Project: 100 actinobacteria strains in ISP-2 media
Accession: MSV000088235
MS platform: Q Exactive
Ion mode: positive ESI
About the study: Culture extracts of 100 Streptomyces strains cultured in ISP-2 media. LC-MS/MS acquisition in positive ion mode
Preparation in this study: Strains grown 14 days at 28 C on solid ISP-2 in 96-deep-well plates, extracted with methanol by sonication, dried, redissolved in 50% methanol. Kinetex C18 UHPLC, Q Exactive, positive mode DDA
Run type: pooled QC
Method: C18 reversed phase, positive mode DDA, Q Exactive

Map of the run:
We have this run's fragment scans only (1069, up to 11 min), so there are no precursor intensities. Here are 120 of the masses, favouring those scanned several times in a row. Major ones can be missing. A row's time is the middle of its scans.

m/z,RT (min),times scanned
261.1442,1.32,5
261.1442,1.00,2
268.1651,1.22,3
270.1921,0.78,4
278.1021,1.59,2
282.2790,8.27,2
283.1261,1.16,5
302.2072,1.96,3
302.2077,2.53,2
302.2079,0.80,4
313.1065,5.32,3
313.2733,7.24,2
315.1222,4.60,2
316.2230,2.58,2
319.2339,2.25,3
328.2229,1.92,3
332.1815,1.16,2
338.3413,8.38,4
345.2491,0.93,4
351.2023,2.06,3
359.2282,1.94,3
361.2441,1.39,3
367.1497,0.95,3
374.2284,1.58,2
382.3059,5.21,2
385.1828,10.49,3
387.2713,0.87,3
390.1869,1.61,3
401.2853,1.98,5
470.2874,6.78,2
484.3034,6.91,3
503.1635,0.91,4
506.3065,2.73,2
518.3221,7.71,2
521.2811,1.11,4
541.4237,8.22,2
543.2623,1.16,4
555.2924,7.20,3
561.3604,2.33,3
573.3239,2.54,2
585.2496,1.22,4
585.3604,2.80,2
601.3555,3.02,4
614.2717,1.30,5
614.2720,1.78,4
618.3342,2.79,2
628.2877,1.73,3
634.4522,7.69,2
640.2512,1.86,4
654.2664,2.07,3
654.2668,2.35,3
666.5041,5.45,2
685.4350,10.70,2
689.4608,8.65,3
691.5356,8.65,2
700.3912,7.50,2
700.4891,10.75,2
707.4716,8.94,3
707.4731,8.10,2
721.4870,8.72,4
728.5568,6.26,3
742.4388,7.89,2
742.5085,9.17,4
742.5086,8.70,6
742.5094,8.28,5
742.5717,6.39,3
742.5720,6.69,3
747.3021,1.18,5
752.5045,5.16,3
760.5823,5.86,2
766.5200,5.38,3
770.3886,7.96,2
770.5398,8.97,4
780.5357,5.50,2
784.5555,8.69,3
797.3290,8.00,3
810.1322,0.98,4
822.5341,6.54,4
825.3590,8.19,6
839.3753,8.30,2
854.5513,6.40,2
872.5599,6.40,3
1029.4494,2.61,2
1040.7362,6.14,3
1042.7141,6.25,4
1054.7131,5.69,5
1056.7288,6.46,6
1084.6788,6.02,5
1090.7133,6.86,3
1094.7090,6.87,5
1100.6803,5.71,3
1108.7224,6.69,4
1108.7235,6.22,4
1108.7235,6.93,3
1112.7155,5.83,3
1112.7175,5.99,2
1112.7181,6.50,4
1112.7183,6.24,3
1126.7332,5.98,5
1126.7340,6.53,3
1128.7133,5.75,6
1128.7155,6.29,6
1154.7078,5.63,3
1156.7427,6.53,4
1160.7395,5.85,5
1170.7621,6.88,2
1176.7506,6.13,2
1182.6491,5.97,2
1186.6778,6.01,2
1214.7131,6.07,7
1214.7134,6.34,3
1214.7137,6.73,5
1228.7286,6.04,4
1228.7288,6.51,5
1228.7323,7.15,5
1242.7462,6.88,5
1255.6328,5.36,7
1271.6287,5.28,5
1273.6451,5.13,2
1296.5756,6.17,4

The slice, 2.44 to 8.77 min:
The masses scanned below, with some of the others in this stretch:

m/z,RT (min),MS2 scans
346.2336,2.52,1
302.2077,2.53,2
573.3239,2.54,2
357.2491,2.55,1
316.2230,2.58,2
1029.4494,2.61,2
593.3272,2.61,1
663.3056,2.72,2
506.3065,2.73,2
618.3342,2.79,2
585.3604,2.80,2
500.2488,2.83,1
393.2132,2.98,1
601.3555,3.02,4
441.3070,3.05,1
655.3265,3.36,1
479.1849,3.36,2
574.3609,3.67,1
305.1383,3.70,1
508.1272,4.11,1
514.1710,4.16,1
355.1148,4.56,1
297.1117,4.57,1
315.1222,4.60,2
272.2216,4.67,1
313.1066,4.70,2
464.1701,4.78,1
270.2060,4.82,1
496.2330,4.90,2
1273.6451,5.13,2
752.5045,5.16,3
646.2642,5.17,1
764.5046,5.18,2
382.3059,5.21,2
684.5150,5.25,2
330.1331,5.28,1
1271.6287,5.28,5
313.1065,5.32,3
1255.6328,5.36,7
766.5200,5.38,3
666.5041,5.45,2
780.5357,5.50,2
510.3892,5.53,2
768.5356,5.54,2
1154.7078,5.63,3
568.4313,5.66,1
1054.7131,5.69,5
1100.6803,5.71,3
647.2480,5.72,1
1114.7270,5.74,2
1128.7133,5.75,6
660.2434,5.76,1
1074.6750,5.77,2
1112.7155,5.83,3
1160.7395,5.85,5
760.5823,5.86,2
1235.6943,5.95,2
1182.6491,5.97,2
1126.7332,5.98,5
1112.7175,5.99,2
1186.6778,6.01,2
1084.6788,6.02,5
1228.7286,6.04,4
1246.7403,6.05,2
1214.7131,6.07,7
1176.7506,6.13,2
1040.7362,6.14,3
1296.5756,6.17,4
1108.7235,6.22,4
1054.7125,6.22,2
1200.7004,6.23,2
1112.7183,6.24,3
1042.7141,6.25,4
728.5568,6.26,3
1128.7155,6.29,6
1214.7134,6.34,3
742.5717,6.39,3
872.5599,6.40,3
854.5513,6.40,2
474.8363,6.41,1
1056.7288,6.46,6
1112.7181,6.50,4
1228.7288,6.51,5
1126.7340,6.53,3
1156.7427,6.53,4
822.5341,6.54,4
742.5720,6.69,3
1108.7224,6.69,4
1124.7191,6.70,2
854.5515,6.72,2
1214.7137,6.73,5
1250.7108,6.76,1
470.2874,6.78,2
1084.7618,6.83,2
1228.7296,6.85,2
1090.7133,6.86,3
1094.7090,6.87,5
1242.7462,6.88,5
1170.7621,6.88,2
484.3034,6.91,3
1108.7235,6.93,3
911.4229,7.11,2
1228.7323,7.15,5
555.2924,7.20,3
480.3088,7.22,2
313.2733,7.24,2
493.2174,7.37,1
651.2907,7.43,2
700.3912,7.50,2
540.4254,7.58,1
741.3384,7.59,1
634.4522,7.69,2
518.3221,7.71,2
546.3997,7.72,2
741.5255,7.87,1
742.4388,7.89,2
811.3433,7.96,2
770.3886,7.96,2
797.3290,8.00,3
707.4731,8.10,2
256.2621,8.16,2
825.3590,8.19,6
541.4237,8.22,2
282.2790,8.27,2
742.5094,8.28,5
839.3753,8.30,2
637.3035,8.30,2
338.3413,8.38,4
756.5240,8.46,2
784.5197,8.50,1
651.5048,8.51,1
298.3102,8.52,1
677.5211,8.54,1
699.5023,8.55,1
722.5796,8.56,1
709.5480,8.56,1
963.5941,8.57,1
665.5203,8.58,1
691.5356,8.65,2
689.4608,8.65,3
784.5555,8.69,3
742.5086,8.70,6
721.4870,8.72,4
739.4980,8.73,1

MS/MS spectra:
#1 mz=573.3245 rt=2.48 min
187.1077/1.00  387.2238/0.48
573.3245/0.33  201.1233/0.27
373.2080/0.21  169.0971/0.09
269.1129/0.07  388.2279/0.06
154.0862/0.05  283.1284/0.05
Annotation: Putatively 1,11,21-trihydroxy-1,6,11,16,21,26-hexazacyclohentriacontane-2,5,12,15,22,25-hexone (C25H44N6O9, [M+H]+): O=C1CCC(=O)N(O)CCCCCNC(=O)CCC(=O)N(O)CCCCNC(=O)CCC(=O)N(O)CCCCN1. (Macrolactams).
Fragment ions:
  573.3245 C25H45N6O9+ (precursor)
  387.2238 C17H31N4O6+
  373.2080 C16H29N4O6+
  283.1284 C13H19N2O5+
  269.1129 C12H17N2O5+
  201.1233 C9H17N2O3+
  187.1077 C8H15N2O3+
  169.0971 C8H13N2O2+
  154.0862 C8H12NO2+

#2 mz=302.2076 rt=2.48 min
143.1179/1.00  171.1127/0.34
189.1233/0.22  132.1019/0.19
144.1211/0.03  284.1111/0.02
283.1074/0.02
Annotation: Ion C14H28N3O4+, likely [M+H]+ of C14H27N3O4; structure open. Likely class: Polypeptides.
Ranked candidates for C14H27N3O4 [M+H]+:
  Val-Ala-Ile, CCC(C)C(NC(=O)C(C)NC(=O)C(N)C(C)C)C(=O)O, p=12%
  Val-Ala-Leu, CC(C)CC(NC(=O)C(C)NC(=O)C(N)C(C)C)C(=O)O, p=9%
  other, p=79%
Fragment ions:
  189.1233 C8H17N2O3+
  171.1127 C8H15N2O2+
  143.1179 C7H15N2O+
  132.1019 C6H14NO2+

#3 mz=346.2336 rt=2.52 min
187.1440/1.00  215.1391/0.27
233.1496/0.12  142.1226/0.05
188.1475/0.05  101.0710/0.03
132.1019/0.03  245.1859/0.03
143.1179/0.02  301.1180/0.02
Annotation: Ion C16H32N3O5+, likely [M+H]+ of C16H31N3O5; structure open.
Fragment ions:
  233.1496 C10H21N2O4+
  215.1391 C10H19N2O3+
  187.1440 C9H19N2O2+
  142.1226 C8H16NO+

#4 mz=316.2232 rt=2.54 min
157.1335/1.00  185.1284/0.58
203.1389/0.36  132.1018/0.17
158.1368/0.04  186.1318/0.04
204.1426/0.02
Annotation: Ion C15H30N3O4+, likely [M+H]+ of C15H29N3O4; structure open.
Ranked candidates for C15H29N3O4 [M+H]+:
  Leu-Ala-Leu, CC(C)CC(N)C(=O)NC(C)C(=O)NC(CC(C)C)C(=O)O, p=6%
  Ala-Ile-Ile, CCC(C)C(NC(=O)C(NC(=O)C(C)N)C(C)CC)C(=O)O, p=3%
  Ala-Leu-Ile, CCC(C)C(NC(=O)C(CC(C)C)NC(=O)C(C)N)C(=O)O, p=3%
  other, p=88%
Fragment ions:
  203.1389 C9H19N2O3+
  185.1284 C9H17N2O2+
  157.1335 C8H17N2O+
  132.1018 C6H14NO2+

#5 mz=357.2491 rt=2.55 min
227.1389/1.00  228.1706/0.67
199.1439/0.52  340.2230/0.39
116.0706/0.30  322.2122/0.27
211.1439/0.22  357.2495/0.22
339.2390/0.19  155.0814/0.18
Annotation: Ion C17H33N4O4+, likely [M+H]+ of C17H32N4O4; structure open. Likely class: Carboxylic acids and derivatives.
Fragment ions:
  357.2495 C17H33N4O4+ (precursor)
  340.2230 C17H30N3O4+ loss of NH3
  339.2390 C17H31N4O3+ loss of H2O
  322.2122 C17H28N3O3+ loss of H2O + NH3
  228.1706 C11H22N3O2+
  227.1389 C11H19N2O3+
  211.1439 C11H19N2O2+
  199.1439 C10H19N2O2+
  155.0814 C7H11N2O2+
  116.0706 C5H10NO2+

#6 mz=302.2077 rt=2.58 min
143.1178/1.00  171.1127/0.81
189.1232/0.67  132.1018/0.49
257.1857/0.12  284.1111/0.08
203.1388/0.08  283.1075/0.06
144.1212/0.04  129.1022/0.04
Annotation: Ion C14H28N3O4+, likely [M+H]+ of C14H27N3O4; structure open. Likely class: Polypeptides.
Ranked candidates for C14H27N3O4 [M+H]+:
  Val-Ala-Ile, CCC(C)C(NC(=O)C(C)NC(=O)C(N)C(C)C)C(=O)O, p=12%
  Val-Ala-Leu, CC(C)CC(NC(=O)C(C)NC(=O)C(N)C(C)C)C(=O)O, p=9%
  other, p=79%
Fragment ions:
  257.1857 C13H25N2O3+ loss of CH3NO
  203.1388 C9H19N2O3+ loss of C5H9NO
  189.1232 C8H17N2O3+
  171.1127 C8H15N2O2+
  143.1178 C7H15N2O+
  132.1018 C6H14NO2+
  129.1022 C6H13N2O+

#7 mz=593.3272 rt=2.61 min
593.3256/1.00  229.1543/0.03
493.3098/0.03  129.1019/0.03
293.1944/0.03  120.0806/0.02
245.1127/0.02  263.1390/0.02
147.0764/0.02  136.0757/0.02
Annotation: Ion C26H46N6NaO8+, likely [M+Na]+ of C26H46N6O8; structure open. This ion alone may not settle the call.
Fragment ions:
  593.3256 C26H46N6NaO8+ (precursor)
  493.3098 C22H42N6NaO5+
  293.1944 C13H26N4NaO2+
  263.1390 C14H19N2O3+
  229.1543 C11H21N2O3+
  147.0764 C5H11N2O3+
  136.0757 C8H10NO+
  129.1019 C6H13N2O+
  120.0806 C8H10N+

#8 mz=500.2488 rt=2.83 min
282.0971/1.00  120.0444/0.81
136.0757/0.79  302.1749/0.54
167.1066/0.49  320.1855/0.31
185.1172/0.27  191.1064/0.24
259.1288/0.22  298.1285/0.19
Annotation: Ion C24H38NO10+, likely [M+H]+ of C24H37NO10; structure open.
Fragment ions:
  320.1855 C18H26NO4+
  302.1749 C18H24NO3+
  298.1285 C14H20NO6+
  282.0971 C13H16NO6+
  191.1064 C12H15O2+
  185.1172 C10H17O3+
  167.1066 C10H15O2+
  136.0757 C8H10NO+
  120.0444 C7H6NO+

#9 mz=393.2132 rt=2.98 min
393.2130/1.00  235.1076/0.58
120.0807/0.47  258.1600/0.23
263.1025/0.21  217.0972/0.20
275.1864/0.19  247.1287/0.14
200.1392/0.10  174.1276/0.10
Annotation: Ion C19H29N4O5+, likely [M+H]+ of C19H28N4O5; structure open.
Fragment ions:
  393.2130 C19H29N4O5+ (precursor)
  275.1864 C15H23N4O+
  263.1025 C13H15N2O4+
  258.1600 C15H20N3O+
  247.1287 C10H19N2O5+
  235.1076 C12H15N2O3+
  217.0972 C12H13N2O2+
  200.1392 C9H18N3O2+
  174.1276 C12H16N+
  120.0807 C8H10N+

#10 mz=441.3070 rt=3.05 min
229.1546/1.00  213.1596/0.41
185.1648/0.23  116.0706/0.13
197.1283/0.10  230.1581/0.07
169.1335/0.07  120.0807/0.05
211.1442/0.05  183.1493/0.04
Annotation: Ion C22H41N4O5+, likely [M+H]+ of C22H40N4O5; structure open.
Fragment ions:
  229.1546 C11H21N2O3+
  213.1596 C11H21N2O2+
  211.1442 C11H19N2O2+
  197.1283 C10H17N2O2+
  185.1648 C10H21N2O+
  169.1335 C9H17N2O+
  120.0807 C8H10N+
  116.0706 C5H10NO2+

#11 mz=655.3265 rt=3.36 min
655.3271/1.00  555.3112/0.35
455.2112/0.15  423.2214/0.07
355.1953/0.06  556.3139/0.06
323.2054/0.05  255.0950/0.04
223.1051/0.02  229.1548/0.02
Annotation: Ion C27H48N6NaO11+, likely [M+Na]+ of C27H48N6O11; structure open. Likely class: Fatty Acyls.
Fragment ions:
  655.3271 C27H48N6NaO11+ (precursor)
  555.3112 C23H44N6NaO8+
  455.2112 C18H32N4NaO8+
  255.0950 C9H16N2NaO5+
  229.1548 C11H21N2O3+
  223.1051 C9H16N2NaO3+

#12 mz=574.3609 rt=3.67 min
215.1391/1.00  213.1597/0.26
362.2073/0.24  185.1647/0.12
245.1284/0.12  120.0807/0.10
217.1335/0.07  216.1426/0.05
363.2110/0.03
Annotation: Ion C30H48N5O6+, likely [M+H]+ of C30H47N5O6; structure open. Likely class: Polypeptides.
Fragment ions:
  362.2073 C19H28N3O4+
  245.1284 C14H17N2O2+
  217.1335 C13H17N2O+
  215.1391 C10H19N2O3+
  213.1597 C11H21N2O2+
  185.1647 C10H21N2O+
  120.0807 C8H10N+

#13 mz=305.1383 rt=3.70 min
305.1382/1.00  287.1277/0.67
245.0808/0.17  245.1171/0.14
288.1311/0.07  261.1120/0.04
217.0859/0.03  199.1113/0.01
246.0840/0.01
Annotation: Ion C17H21O5+, likely [M+H]+ of C17H20O5; structure open.
Fragment ions:
  305.1382 C17H21O5+ (precursor)
  287.1277 C17H19O4+ loss of H2O
  261.1120 C15H17O4+ loss of C2H4O
  245.1171 C15H17O3+ loss of C2H4O2
  245.0808 C14H13O4+ loss of C3H8O
  217.0859 C13H13O3+ loss of C4H8O2

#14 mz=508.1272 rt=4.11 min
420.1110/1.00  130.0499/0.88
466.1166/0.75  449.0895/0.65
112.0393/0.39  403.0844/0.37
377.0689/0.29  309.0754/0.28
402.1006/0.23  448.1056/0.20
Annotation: Ion C23H26NO10S+, likely [M+H]+ of C23H25NO10S; structure open.
Fragment ions:
  466.1166 C21H24NO9S+ loss of C2H2O
  449.0895 C21H21O9S+ loss of C2H5NO
  448.1056 C21H22NO8S+ loss of C2H4O2
  420.1110 C20H22NO7S+ loss of C3H4O3
  403.0844 C20H19O7S+
  402.1006 C20H20NO6S+
  377.0689 C18H17O7S+
  309.0754 C18H13O5+
  130.0499 C5H8NO3+
  112.0393 C5H6NO2+

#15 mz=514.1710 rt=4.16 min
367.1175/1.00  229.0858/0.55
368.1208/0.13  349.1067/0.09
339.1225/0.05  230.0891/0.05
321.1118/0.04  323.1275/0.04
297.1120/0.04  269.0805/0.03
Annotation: Composition C26H28NO10+; not identified further.
Fragment ions:
  367.1175 C21H19O6+
  349.1067 C21H17O5+
  339.1225 C20H19O5+
  323.1275 C20H19O4+
  321.1118 C20H17O4+
  229.0858 C14H13O3+

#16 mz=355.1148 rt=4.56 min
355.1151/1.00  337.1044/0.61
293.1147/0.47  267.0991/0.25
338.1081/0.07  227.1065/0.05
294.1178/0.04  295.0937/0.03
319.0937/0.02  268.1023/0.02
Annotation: Ion C18H20NaO6+, likely [M+Na]+ of C18H20O6; structure open.
Fragment ions:
  355.1151 C18H20NaO6+ (precursor)
  337.1044 C18H18NaO5+ loss of H2O
  295.0937 C16H16NaO4+ loss of C2H4O2
  293.1147 C17H18NaO3+ loss of CH2O3
  267.0991 C15H16NaO3+ loss of C3H4O3
  227.1065 C15H15O2+

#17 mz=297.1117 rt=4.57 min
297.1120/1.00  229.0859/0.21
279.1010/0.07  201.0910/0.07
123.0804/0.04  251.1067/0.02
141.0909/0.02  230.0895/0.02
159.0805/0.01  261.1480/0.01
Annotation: Composition C18H17O4+; not identified further.
Fragment ions:
  297.1120 C18H17O4+ (precursor)
  279.1010 C18H15O3+ loss of H2O
  251.1067 C17H15O2+ loss of CH2O2
  229.0859 C14H13O3+ loss of C4H4O
  201.0910 C13H13O2+ loss of C5H4O2
  159.0805 C11H11O+
  123.0804 C8H11O+

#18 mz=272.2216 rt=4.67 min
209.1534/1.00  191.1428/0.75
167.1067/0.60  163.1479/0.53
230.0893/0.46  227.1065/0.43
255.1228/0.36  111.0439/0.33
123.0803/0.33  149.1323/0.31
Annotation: Ion C15H30NO3+, likely [M+NH4]+ of C15H26O3; structure open.
Fragment ions:
  209.1534 C13H21O2+
  191.1428 C13H19O+
  163.1479 C12H19+
  149.1323 C11H17+
  123.0803 C8H11O+
  111.0439 C6H7O2+

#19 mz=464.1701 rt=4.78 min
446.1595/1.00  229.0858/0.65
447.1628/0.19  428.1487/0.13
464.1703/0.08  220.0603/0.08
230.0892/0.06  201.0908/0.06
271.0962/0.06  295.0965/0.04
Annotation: Ion C26H26NO7+, likely [M+H]+ of C26H25NO7; structure open.
Fragment ions:
  464.1703 C26H26NO7+ (precursor)
  446.1595 C26H24NO6+ loss of H2O
  428.1487 C26H22NO5+ loss of 2 H2O
  271.0962 C16H15O4+
  229.0858 C14H13O3+
  220.0603 C11H10NO4+
  201.0908 C13H13O2+

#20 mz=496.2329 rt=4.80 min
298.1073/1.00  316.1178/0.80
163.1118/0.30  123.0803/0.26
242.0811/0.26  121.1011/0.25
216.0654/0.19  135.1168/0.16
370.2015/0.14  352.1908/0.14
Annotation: Composition C28H34NO7+; not identified further.
Fragment ions:
  370.2015 C22H28NO4+
  352.1908 C22H26NO3+
  316.1178 C17H18NO5+
  298.1073 C17H16NO4+
  242.0811 C14H12NO3+
  216.0654 C12H10NO3+
  163.1118 C11H15O+
  135.1168 C10H15+
  123.0803 C8H11O+
  121.1011 C9H13+

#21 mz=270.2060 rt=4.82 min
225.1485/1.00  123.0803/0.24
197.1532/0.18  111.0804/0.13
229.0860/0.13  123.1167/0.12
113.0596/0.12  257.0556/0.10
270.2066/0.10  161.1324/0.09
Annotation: Composition C15H28NO3+; not identified further.
Fragment ions:
  270.2066 C15H28NO3+ (precursor)
  225.1485 C13H21O3+ loss of C2H7N
  197.1532 C12H21O2+ loss of C3H7NO
  161.1324 C12H17+
  123.1167 C9H15+
  123.0803 C8H11O+
  113.0596 C6H9O2+
  111.0804 C7H11O+

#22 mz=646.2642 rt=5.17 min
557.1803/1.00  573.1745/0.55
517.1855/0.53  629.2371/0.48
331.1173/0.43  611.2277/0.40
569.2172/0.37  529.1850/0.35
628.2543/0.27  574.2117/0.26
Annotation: Ion formula probably C36H40NO10+.
Fragment ions:
  629.2371 C36H37O10+ loss of NH3
  628.2543 C36H38NO9+ loss of H2O
  611.2277 C36H35O9+ loss of H2O + NH3
  573.1745 C32H29O10+ loss of C4H11N
  569.2172 C34H33O8+ loss of C2H7NO2
  557.1803 C32H29O9+ loss of C4H11NO
  529.1850 C31H29O8+
  517.1855 C30H29O8+
  331.1173 C18H19O6+

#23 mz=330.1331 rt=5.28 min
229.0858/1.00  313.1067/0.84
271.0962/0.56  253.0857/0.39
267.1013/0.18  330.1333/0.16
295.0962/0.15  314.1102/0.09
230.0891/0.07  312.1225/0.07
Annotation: Composition C18H20NO5+; not identified further.
Fragment ions:
  330.1333 C18H20NO5+ (precursor)
  313.1067 C18H17O5+ loss of NH3
  312.1225 C18H18NO4+ loss of H2O
  295.0962 C18H15O4+ loss of H2O + NH3
  271.0962 C16H15O4+ loss of C2H5NO
  267.1013 C17H15O3+ loss of CH5NO2
  253.0857 C16H13O3+ loss of C2H7NO2
  229.0858 C14H13O3+

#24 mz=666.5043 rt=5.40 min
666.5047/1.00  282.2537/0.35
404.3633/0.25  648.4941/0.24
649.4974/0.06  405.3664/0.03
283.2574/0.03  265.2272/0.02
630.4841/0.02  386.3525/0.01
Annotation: Level 4: C37H68N3O7+.
Fragment ions:
  666.5047 C37H68N3O7+ (precursor)
  648.4941 C37H66N3O6+ loss of H2O
  630.4841 C37H64N3O5+ loss of 2 H2O
  404.3633 C25H46N3O+
  282.2537 C16H32N3O+
  265.2272 C16H29N2O+

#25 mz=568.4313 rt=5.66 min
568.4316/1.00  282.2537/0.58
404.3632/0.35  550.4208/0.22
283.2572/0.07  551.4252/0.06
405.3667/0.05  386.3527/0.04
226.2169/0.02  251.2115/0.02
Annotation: Ion formula probably C31H58N3O6+.
Fragment ions:
  568.4316 C31H58N3O6+ (precursor)
  550.4208 C31H56N3O5+ loss of H2O
  404.3632 C25H46N3O+
  386.3527 C25H44N3+
  282.2537 C16H32N3O+
  226.2169 C14H28NO+

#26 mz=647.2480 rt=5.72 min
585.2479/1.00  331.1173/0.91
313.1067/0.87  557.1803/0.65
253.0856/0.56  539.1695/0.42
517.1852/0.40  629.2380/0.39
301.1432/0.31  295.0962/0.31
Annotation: Ion C36H39O11+, likely [M+H]+ of C36H38O11; structure open.
Fragment ions:
  629.2380 C36H37O10+ loss of H2O
  585.2479 C35H37O8+ loss of CH2O3
  557.1803 C32H29O9+ loss of C4H10O2
  517.1852 C30H29O8+
  331.1173 C18H19O6+
  313.1067 C18H17O5+
  301.1432 C18H21O4+
  295.0962 C18H15O4+
  253.0856 C16H13O3+

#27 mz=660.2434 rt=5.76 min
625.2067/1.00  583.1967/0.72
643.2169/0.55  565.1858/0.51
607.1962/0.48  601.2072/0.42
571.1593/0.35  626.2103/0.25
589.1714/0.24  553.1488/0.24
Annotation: Ion formula probably C36H38NO11+.
Fragment ions:
  643.2169 C36H35O11+ loss of NH3
  625.2067 C36H33O10+ loss of H2O + NH3
  607.1962 C36H31O9+ loss of 2 H2O + NH3
  601.2072 C34H33O10+ loss of C2H5NO
  589.1714 C32H29O11+ loss of C4H9N
  583.1967 C34H31O9+ loss of C2H7NO2
  571.1593 C32H27O10+ loss of C4H11NO
  565.1858 C34H29O8+

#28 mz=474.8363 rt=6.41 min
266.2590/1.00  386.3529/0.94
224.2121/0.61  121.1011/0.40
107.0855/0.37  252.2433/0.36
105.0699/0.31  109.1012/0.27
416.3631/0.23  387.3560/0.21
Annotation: Fragments with one fitting formula: 121.1011 C9H13+, 109.1012 C8H13+, 107.0855 C8H11+, 105.0699 C8H9+.

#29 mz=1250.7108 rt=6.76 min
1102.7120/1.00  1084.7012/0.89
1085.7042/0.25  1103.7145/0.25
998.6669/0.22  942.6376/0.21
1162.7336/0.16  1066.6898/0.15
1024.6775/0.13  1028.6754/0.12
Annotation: Ion formula probably C62H105N3NaO21+.

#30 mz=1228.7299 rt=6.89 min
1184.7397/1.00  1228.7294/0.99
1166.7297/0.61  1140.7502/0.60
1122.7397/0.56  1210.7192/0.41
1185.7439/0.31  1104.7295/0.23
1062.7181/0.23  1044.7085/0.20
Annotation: Ion C62H106N3O21+, likely [M+H]+ of C62H105N3O21; structure open. Likely class: Carboxylic acids and derivatives.
Ranked candidates for C62H105N3O21 [M+H]+:
  19-O-malonylniphimycin, CNC(=N)NCCCC=CCCCC(C)CC(C)C1OC(=O)C(C)C(O)C=CC(C)C(O)CC(O)C(C)C(O)CCC(C)C(O)CC2(O)OC(CC(OC(=O)CC(=O)O)CC(O)CC(O)C(C)C(O)C=CC=CC1C)CC(OC(=O)CC(=O)O)C2O, p=16%
  Niphimycin D, CN=C(N)NCCCC=CCCCC(C)CC(C)C1OC(=O)C(C)C(O)C=CC(C)C(O)CC(O)C(C)C(O)CCC(C)C(O)CC2(O)OC(CC(O)CC(OC(=O)CC(=O)O)CC(O)C(C)C(O)C=CC=CC1C)CC(OC(=O)CC(=O)O)C2O, p=9%
  Niphimycin E, CNC(=N)NCCCC=CCCCC(C)CC(C)C1OC(=O)C(C)C(O)C=CC(C)C(O)CC(O)C(C)C(O)CCC(C)C(OC(=O)CC(=O)O)CC2(O)OC(CC(OC(=O)CC(=O)O)CC(O)CC(O)C(C)C(O)C=CC=CC1C)CC(O)C2O, p=4%
  CNC(=N)NCCCC=CCCCC(C)CC(C)C1OC(=O)C(C)C(O)C=CC(C)C(O)CC(O)C(C)C(O)CCC(C)C(O)CC2(O)OC(CC(OC(=O)CC(=O)O)CC(O)CC(O)C(C)C(O)C=CC=CC1C)CC(O)C2OC(=O)CC(=O)O, p=3%
  other, p=68%
Fragment ions:
  1228.7294 C62H106N3O21+ (precursor)
  1210.7192 C62H104N3O20+ loss of H2O
  1184.7397 C61H106N3O19+ loss of CO2
  1166.7297 C61H104N3O18+ loss of CH2O3
  1140.7502 C60H106N3O17+ loss of C2O4
  1122.7397 C60H104N3O16+
  1104.7295 C60H102N3O15+
  1062.7181 C58H100N3O14+
  1044.7085 C58H98N3O13+

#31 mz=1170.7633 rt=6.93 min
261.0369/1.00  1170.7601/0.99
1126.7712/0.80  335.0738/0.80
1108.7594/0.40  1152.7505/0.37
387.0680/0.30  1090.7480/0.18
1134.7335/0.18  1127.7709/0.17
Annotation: Mass differences fit H2O to 1152.7505, CO2 to 1126.7712.

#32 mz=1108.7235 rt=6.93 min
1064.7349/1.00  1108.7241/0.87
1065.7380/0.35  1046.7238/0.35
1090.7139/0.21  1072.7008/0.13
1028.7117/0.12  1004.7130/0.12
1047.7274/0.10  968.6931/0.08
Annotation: Mass differences fit H2O to 1090.7139, 2 H2O to 1072.7008, CO2 to 1064.7349.

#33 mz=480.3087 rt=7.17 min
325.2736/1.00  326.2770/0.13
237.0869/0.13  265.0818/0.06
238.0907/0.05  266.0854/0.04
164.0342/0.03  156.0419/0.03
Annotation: Composition C23H47NO7P+; not identified further. Likely class: Glycerophospholipids.
Fragment ions:
  325.2736 C20H37O3+

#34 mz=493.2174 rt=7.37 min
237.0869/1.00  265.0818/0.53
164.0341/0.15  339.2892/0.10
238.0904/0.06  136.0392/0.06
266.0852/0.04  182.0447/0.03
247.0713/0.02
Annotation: Ion C24H33N2O9+, likely [M+H]+ of C24H32N2O9; structure open. Likely class: Benzene and substituted derivatives.
Ranked candidates for C24H32N2O9 [M+H]+:
  Antimycin A5b, CCC1C(=O)OC(C)C(NC(=O)c2cccc(NC=O)c2O)C(=O)OC(C)C1OC(=O)CC(C)C, p=10%
  CCCC1C(=O)OC(C)C(NC(=O)c2cccc(NC=O)c2O)C(=O)OC(C)C1OC(=O)C(C)C (in silico), p=6%
  CCCCC1C(=O)OC(C)C(NC(=O)c2cccc(NC=O)c2O)C(=O)OC(C)C1OC(=O)CC (in silico), p=3%
  other, p=81%
Fragment ions:
  265.0818 C12H13N2O5+
  237.0869 C11H13N2O4+
  164.0341 C8H6NO3+
  136.0392 C7H6NO2+

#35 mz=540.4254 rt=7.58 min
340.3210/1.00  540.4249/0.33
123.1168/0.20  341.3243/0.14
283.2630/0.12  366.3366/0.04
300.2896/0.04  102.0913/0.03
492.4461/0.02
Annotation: Composition C31H58NO6+; not identified further. Likely class: Fatty Acyls.
Fragment ions:
  540.4249 C31H58NO6+ (precursor)
  366.3366 C23H44NO2+
  340.3210 C21H42NO2+
  300.2896 C18H38NO2+
  283.2630 C18H35O2+
  123.1168 C9H15+

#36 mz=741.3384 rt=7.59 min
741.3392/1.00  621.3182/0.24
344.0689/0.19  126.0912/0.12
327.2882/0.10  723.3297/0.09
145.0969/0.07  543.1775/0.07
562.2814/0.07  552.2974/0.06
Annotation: Ion C40H49ClF3N4O4+; neutral C40H48ClF3N4O4, RDBE 17; structure open.
Fragment ions:
  741.3392 C40H49ClF3N4O4+ (precursor)
  723.3297 C40H47ClF3N4O3+ loss of H2O
  543.1775 C28H27ClF3N4O2+
  327.2882 C20H39O3+
  145.0969 C6H13N2O2+
  126.0912 C7H12NO+

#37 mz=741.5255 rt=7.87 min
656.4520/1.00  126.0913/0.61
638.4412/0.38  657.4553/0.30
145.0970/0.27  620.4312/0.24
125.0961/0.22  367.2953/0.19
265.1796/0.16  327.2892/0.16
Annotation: Ion C40H73N2O10+, likely [M+NH4]+ of C40H69NO10; structure open.
Ranked candidates for C40H69NO10 [M+NH4]+:
  COC1CC(CC2CCC(C)C(C(C)C(N)=O)O2)OC2(OC(C)(C3CCC(C)(C4OC(C5OC(O)(CO)C(C)CC5C)CC4C)O3)CC2C)C1C (in silico), p=13%
  COC1CC(CC(O)CCC(C)C=C(C)C(N)=O)OC2(OC(C)(C3CCC(C)(C4OC(C5OC(O)(CO)C(C)CC5C)CC4C)O3)CC2C)C1C (in silico), p=3%
  other, p=84%
Fragment ions:
  656.4520 C39H62NO7+
  638.4412 C39H60NO6+
  367.2953 C21H39N2O3+
  327.2892 C20H39O3+
  265.1796 C16H25O3+
  145.0970 C6H13N2O2+
  126.0913 C7H12NO+
  125.0961 C8H13O+

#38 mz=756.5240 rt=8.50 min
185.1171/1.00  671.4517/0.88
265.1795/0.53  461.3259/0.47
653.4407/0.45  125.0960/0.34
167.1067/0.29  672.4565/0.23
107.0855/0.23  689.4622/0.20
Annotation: Ion C41H74NO11+, likely [M+NH4]+ of C41H70O11; structure open.
Ranked candidates for C41H70O11 [M+NH4]+:
  COC(=O)C(C)C1OC(CC2CC(OC)C(C)C3(O2)OC(C)(C2CCC(C)(C4OC(C5OC(O)(CO)C(C)CC5C)CC4C)O2)CC3C)CCC1C (in silico), p=6%
  COC1CC(CC2CCC(C)C(C(C)C(=O)O)O2)OC2(OC(C)(C3CCC(C)(C4OC(C5OC(CO)(OC)C(C)CC5C)CC4C)O3)CC2C)C1C, p=5%
  COCC1(O)OC(C2CC(C)C(C3(C)CCC(C4(C)CC(C)C5(OC(CC6CCC(C)C(C(C)C(=O)O)O6)CC(OC)C5C)O4)O3)O2)C(C)CC1C, p=4%
  other, p=85%
Fragment ions:
  689.4622 C40H65O9+
  671.4517 C40H63O8+
  653.4407 C40H61O7+
  461.3259 C28H45O5+
  265.1795 C16H25O3+
  185.1171 C10H17O3+
  167.1067 C10H15O2+
  125.0960 C8H13O+
  107.0855 C8H11+

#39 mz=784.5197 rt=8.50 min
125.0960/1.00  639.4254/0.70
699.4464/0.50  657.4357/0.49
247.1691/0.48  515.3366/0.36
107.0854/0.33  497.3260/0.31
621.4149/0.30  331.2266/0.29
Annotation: Tentatively COC1CC(CC2CCC(C)C(C(C)C(=O)O)O2)OC2(OC(C)(C3CCC(C)(C4OC(C5OC(O)(COC(C)=O)C(C)CC5C)CC4C)O3)CC2C)C1C or a related isomer (C42H70O12, [M+NH4]+).
Ranked candidates for C42H70O12 [M+NH4]+:
  COC1CC(CC2CCC(C)C(C(C)C(=O)O)O2)OC2(OC(C)(C3CCC(C)(C4OC(C5OC(O)(COC(C)=O)C(C)CC5C)CC4C)O3)CC2C)C1C, p=15%
  other, p=85%
Fragment ions:
  699.4464 C41H63O9+
  657.4357 C39H61O8+
  639.4254 C39H59O7+
  621.4149 C39H57O6+
  331.2266 C21H31O3+
  247.1691 C16H23O2+
  125.0960 C8H13O+
  107.0854 C8H11+

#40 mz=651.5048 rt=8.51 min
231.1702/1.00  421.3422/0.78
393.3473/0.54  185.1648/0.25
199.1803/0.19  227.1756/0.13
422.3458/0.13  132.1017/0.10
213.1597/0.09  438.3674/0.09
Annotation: Ion formula probably C36H67N4O6+.
Fragment ions:
  421.3422 C25H45N2O3+
  393.3473 C24H45N2O2+
  231.1702 C11H23N2O3+
  227.1756 C12H23N2O2+
  213.1597 C11H21N2O2+
  199.1803 C11H23N2O+
  185.1648 C10H21N2O+
  132.1017 C6H14NO2+

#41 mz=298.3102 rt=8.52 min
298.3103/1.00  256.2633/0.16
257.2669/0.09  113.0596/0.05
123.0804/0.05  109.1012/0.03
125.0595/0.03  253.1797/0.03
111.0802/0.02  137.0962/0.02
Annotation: Ion C19H40NO+, likely [M+H]+ of C19H39NO; structure open.

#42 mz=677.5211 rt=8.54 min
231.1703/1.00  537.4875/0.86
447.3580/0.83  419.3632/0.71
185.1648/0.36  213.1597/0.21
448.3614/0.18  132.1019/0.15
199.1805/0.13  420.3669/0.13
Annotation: Fragments with one fitting formula: 132.1019 C6H14NO2+. Tentative formulas, best first: C38H69N4O6+ 0.17.

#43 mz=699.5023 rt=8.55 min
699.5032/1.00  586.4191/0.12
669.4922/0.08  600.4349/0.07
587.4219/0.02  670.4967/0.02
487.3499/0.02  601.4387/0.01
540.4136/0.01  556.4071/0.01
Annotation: Ion formula probably C38H68N4NaO6+.
Fragment ions:
  699.5032 C38H68N4NaO6+ (precursor)
  669.4922 C37H66N4NaO5+ loss of CH2O
  586.4191 C32H57N3NaO5+
  556.4071 C31H55N3NaO4+
  540.4136 C31H55N3NaO3+

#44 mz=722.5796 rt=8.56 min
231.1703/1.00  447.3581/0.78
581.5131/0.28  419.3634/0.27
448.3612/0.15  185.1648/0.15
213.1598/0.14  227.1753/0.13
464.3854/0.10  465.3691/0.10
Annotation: Not annotated.

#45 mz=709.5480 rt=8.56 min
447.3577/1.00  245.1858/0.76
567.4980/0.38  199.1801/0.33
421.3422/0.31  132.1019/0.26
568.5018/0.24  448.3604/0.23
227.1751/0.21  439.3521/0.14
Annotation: Fragments with one fitting formula: 132.1019 C6H14NO2+.

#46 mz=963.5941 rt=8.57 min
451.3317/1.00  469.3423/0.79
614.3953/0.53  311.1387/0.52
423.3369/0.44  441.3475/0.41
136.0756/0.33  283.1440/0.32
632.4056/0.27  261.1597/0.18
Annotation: Fragments with one fitting formula: 136.0756 C8H10NO+.

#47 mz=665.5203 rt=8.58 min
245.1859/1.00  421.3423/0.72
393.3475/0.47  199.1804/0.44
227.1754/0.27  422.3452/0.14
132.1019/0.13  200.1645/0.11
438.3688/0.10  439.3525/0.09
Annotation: Ion C37H69N4O6+, likely [M+H]+ of C37H68N4O6; structure open. Likely class: Peptidomimetics.
Fragment ions:
  439.3525 C25H47N2O4+
  438.3688 C25H48N3O3+
  421.3423 C25H45N2O3+
  393.3475 C24H45N2O2+
  245.1859 C12H25N2O3+
  227.1754 C12H23N2O2+
  200.1645 C11H22NO2+
  199.1804 C11H23N2O+
  132.1019 C6H14NO2+

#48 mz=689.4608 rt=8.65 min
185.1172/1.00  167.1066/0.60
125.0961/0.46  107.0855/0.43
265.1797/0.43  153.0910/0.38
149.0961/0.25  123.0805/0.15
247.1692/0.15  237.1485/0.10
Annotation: Ion C40H65O9+, likely [M+H]+ of C40H64O9; structure open.
Fragment ions:
  265.1797 C16H25O3+
  247.1692 C16H23O2+
  237.1485 C14H21O3+
  185.1172 C10H17O3+
  167.1066 C10H15O2+
  153.0910 C9H13O2+
  149.0961 C10H13O+
  125.0961 C8H13O+
  123.0805 C8H11O+
  107.0855 C8H11+

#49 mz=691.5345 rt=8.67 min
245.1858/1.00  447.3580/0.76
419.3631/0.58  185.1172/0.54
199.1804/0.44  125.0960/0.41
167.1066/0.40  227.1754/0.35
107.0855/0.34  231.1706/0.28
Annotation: Fragments with one fitting formula: 167.1066 C10H15O2+, 125.0960 C8H13O+, 107.0855 C8H11+.

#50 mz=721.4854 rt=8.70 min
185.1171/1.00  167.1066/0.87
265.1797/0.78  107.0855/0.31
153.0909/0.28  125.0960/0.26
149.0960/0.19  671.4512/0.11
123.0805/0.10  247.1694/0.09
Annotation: Ion C41H69O10+, likely [M+H]+ of C41H68O10; structure open.
Ranked candidates for C41H68O10 [M+H]+:
  COC(=O)C(C)C1OC(CC2CC(OC)C(C)C3(O2)OC(C)(C2CCC(C)(C4OC(C5OC(C=O)C(C)CC5C)CC4C)O2)CC3C)CCC1C (in silico), p=10%
  other, p=90%
Fragment ions:
  671.4512 C40H63O8+
  265.1797 C16H25O3+
  247.1694 C16H23O2+
  185.1171 C10H17O3+
  167.1066 C10H15O2+
  153.0909 C9H13O2+
  149.0960 C10H13O+
  125.0960 C8H13O+
  123.0805 C8H11O+
  107.0855 C8H11+

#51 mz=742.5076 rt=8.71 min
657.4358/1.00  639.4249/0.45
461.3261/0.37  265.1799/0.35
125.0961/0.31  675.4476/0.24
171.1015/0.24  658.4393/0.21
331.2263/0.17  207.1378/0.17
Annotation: Tentatively Nigericin, COC1CC(CC2CCC(C)C(C(C)C(=O)O)O2)OC2(OC(C)(C3CCC(C)(C4OC(C5OC(O)(CO)C(C)CC5C)CC4C)O3)CC2C)C1C (C40H68O11, [M+NH4]+).
Ranked candidates for C40H68O11 [M+NH4]+:
  Nigericin, COC1CC(CC2CCC(C)C(C(C)C(=O)O)O2)OC2(OC(C)(C3CCC(C)(C4OC(C5OC(O)(CO)C(C)CC5C)CC4C)O3)CC2C)C1C, p=54%
  Abierixin, COC1CC(CC(O)CCC(C)C=C(C)C(=O)O)OC2(OC(C)(C3CCC(C)(C4OC(C5OC(O)(CO)C(C)CC5C)CC4C)O3)CC2C)C1C, p=14%
  other, p=32%
Fragment ions:
  675.4476 C39H63O9+
  657.4358 C39H61O8+
  639.4249 C39H59O7+
  461.3261 C28H45O5+
  331.2263 C21H31O3+
  265.1799 C16H25O3+
  207.1378 C13H19O2+
  171.1015 C9H15O3+
  125.0961 C8H13O+

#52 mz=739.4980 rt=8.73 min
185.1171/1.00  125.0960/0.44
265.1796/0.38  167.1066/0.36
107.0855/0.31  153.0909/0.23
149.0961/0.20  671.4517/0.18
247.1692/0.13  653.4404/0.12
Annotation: Ion C41H71O11+, likely [M+H]+ of C41H70O11; structure open.
Ranked candidates for C41H70O11 [M+H]+:
  COC1CC(CC2CCC(C)C(C(C)C(=O)O)O2)OC2(OC(C)(C3CCC(C)(C4OC(C5OC(CO)(OC)C(C)CC5C)CC4C)O3)CC2C)C1C, p=6%
  COC(=O)C(C)C1OC(CC2CC(OC)C(C)C3(O2)OC(C)(C2CCC(C)(C4OC(C5OC(O)(CO)C(C)CC5C)CC4C)O2)CC3C)CCC1C (in silico), p=6%
  COCC1(O)OC(C2CC(C)C(C3(C)CCC(C4(C)CC(C)C5(OC(CC6CCC(C)C(C(C)C(=O)O)O6)CC(OC)C5C)O4)O3)O2)C(C)CC1C, p=6%
  other, p=82%
Fragment ions:
  671.4517 C40H63O8+
  653.4404 C40H61O7+
  265.1796 C16H25O3+
  247.1692 C16H23O2+
  185.1171 C10H17O3+
  167.1066 C10H15O2+
  153.0909 C9H13O2+
  149.0961 C10H13O+
  125.0960 C8H13O+
  107.0855 C8H11+

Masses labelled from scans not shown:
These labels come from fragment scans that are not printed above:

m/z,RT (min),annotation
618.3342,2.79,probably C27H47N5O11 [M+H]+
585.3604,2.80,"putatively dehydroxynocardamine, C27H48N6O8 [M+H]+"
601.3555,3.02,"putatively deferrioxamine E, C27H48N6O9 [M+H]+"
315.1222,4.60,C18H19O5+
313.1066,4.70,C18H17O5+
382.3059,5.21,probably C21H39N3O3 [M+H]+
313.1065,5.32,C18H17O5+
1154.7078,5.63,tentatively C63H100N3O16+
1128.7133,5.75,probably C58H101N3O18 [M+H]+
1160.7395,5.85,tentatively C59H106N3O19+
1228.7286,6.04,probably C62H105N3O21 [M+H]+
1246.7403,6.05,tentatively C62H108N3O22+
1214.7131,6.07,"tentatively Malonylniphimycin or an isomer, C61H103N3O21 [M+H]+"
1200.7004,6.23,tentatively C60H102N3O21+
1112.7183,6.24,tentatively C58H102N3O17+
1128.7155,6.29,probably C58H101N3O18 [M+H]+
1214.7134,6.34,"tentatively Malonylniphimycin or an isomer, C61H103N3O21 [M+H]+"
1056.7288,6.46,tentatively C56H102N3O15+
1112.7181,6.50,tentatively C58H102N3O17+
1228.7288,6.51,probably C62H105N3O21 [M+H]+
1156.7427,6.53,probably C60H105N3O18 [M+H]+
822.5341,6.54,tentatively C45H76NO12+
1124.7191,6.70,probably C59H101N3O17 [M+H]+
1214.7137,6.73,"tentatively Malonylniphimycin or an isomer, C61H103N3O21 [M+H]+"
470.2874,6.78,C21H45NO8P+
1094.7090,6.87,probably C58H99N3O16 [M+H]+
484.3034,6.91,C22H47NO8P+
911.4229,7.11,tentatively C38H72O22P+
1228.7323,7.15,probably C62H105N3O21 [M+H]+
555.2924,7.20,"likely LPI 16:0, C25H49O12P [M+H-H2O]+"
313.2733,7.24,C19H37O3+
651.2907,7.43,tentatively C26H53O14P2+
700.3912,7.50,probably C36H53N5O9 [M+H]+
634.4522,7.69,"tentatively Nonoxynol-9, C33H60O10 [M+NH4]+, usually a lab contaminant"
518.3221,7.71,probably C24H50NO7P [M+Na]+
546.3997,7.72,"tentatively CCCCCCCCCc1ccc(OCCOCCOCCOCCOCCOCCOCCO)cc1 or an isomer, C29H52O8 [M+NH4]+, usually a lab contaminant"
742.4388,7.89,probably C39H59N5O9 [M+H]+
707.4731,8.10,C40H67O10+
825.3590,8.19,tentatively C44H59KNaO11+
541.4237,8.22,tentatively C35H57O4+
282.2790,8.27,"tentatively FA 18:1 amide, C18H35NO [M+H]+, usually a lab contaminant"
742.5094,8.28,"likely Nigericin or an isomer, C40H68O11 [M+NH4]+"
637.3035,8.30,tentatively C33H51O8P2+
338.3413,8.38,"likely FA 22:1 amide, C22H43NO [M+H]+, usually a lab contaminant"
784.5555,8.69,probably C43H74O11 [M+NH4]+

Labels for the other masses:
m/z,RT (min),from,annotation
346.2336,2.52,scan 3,probably C16H31N3O5 [M+H]+
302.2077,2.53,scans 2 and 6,probably C14H27N3O4 [M+H]+
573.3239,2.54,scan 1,"putatively 1,11,21-trihydroxy-1,6,11,16,21,26-hexazacyclohentriacontane-2,5,12,15,22,25-hexone, C25H44N6O9 [M+H]+"
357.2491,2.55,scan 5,probably C17H32N4O4 [M+H]+
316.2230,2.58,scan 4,probably C15H29N3O4 [M+H]+
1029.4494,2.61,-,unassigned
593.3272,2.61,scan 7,probably C26H46N6O8 [M+Na]+
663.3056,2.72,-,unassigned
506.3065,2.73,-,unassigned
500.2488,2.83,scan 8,probably C24H37NO10 [M+H]+
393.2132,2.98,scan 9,probably C19H28N4O5 [M+H]+
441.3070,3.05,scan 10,probably C22H40N4O5 [M+H]+
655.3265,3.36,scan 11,probably C27H48N6O11 [M+Na]+
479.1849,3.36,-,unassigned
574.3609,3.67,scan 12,probably C30H47N5O6 [M+H]+
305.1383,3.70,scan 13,probably C17H20O5 [M+H]+
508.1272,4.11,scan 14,probably C23H25NO10S [M+H]+
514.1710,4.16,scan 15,C26H28NO10+
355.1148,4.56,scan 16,probably C18H20O6 [M+Na]+
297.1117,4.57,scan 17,C18H17O4+
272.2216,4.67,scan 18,probably C15H26O3 [M+NH4]+
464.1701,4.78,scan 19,probably C26H25NO7 [M+H]+
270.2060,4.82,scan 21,C15H28NO3+
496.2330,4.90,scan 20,C28H34NO7+
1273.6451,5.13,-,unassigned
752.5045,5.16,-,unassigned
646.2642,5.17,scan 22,tentatively C36H40NO10+
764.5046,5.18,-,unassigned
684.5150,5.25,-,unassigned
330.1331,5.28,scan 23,C18H20NO5+
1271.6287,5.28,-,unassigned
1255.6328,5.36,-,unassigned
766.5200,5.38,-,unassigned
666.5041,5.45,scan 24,C37H68N3O7+
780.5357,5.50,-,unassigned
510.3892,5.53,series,"likely an ethoxylated polymer, in a series with steps of C2H4O"
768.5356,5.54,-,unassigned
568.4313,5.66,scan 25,tentatively C31H58N3O6+
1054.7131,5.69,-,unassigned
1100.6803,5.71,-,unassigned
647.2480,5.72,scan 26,probably C36H38O11 [M+H]+
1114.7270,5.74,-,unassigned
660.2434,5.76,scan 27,tentatively C36H38NO11+
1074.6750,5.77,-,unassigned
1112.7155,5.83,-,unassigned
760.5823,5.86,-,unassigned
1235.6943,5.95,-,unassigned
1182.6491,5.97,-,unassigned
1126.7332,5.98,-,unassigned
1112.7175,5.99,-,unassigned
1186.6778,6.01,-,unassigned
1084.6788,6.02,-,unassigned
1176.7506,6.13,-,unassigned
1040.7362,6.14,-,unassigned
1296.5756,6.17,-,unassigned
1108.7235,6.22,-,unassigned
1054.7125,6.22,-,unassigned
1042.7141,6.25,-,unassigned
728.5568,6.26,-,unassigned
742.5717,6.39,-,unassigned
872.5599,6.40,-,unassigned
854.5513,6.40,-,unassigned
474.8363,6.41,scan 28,unassigned
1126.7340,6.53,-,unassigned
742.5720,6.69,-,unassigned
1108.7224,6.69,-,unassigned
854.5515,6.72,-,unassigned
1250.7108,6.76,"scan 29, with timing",probably [M+Na]+ of the molecule that gives 1228.7296 (C62H105N3O21)
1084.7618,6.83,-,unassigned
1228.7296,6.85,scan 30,probably C62H105N3O21 [M+H]+
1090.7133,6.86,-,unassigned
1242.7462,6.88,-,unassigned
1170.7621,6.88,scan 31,unassigned
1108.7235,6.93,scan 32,unassigned
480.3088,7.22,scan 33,C23H47NO7P+
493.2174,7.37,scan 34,probably C24H32N2O9 [M+H]+
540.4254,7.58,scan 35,C31H58NO6+
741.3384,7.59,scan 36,C40H49ClF3N4O4+
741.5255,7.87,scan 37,probably C40H69NO10 [M+NH4]+
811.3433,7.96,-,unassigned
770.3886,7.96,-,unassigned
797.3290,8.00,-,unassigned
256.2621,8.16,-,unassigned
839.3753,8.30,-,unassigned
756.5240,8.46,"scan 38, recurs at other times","probably C41H70O11 [M+NH4]+ (perhaps background, or a peak's tail)"
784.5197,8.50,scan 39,"tentatively COC1CC(CC2CCC(C)C(C(C)C(=O)O)O2)OC2(OC(C)(C3CCC(C)(C4OC(C5OC(O)(COC(C)=O)C(C)CC5C)CC4C)O3)CC2C)C1C or an isomer, C42H70O12 [M+NH4]+"
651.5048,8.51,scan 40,tentatively C36H67N4O6+
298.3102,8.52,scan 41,probably C19H39NO [M+H]+
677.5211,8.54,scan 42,unassigned
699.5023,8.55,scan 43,tentatively C38H68N4NaO6+
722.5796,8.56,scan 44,unassigned
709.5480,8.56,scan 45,unassigned
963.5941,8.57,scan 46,unassigned
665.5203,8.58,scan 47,probably C37H68N4O6 [M+H]+
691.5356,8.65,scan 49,unassigned
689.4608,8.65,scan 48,probably C40H64O9 [M+H]+
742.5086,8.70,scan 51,"tentatively Nigericin, C40H68O11 [M+NH4]+"
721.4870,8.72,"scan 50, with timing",probably [M+H-H2O]+ of the molecule that gives 739.4980 (C41H70O11)
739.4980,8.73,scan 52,probably C41H70O11 [M+H]+

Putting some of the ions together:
- At 6.85 min, 2 masses probably come from one molecule, C62H105N3O21: 1228.7296 [M+H]+ and 1250.7108 [M+Na]+.
- At 8.73 min, 2 masses probably come from one molecule, C41H70O11: 739.4980 [M+H]+ and 721.4870 [M+H-H2O]+.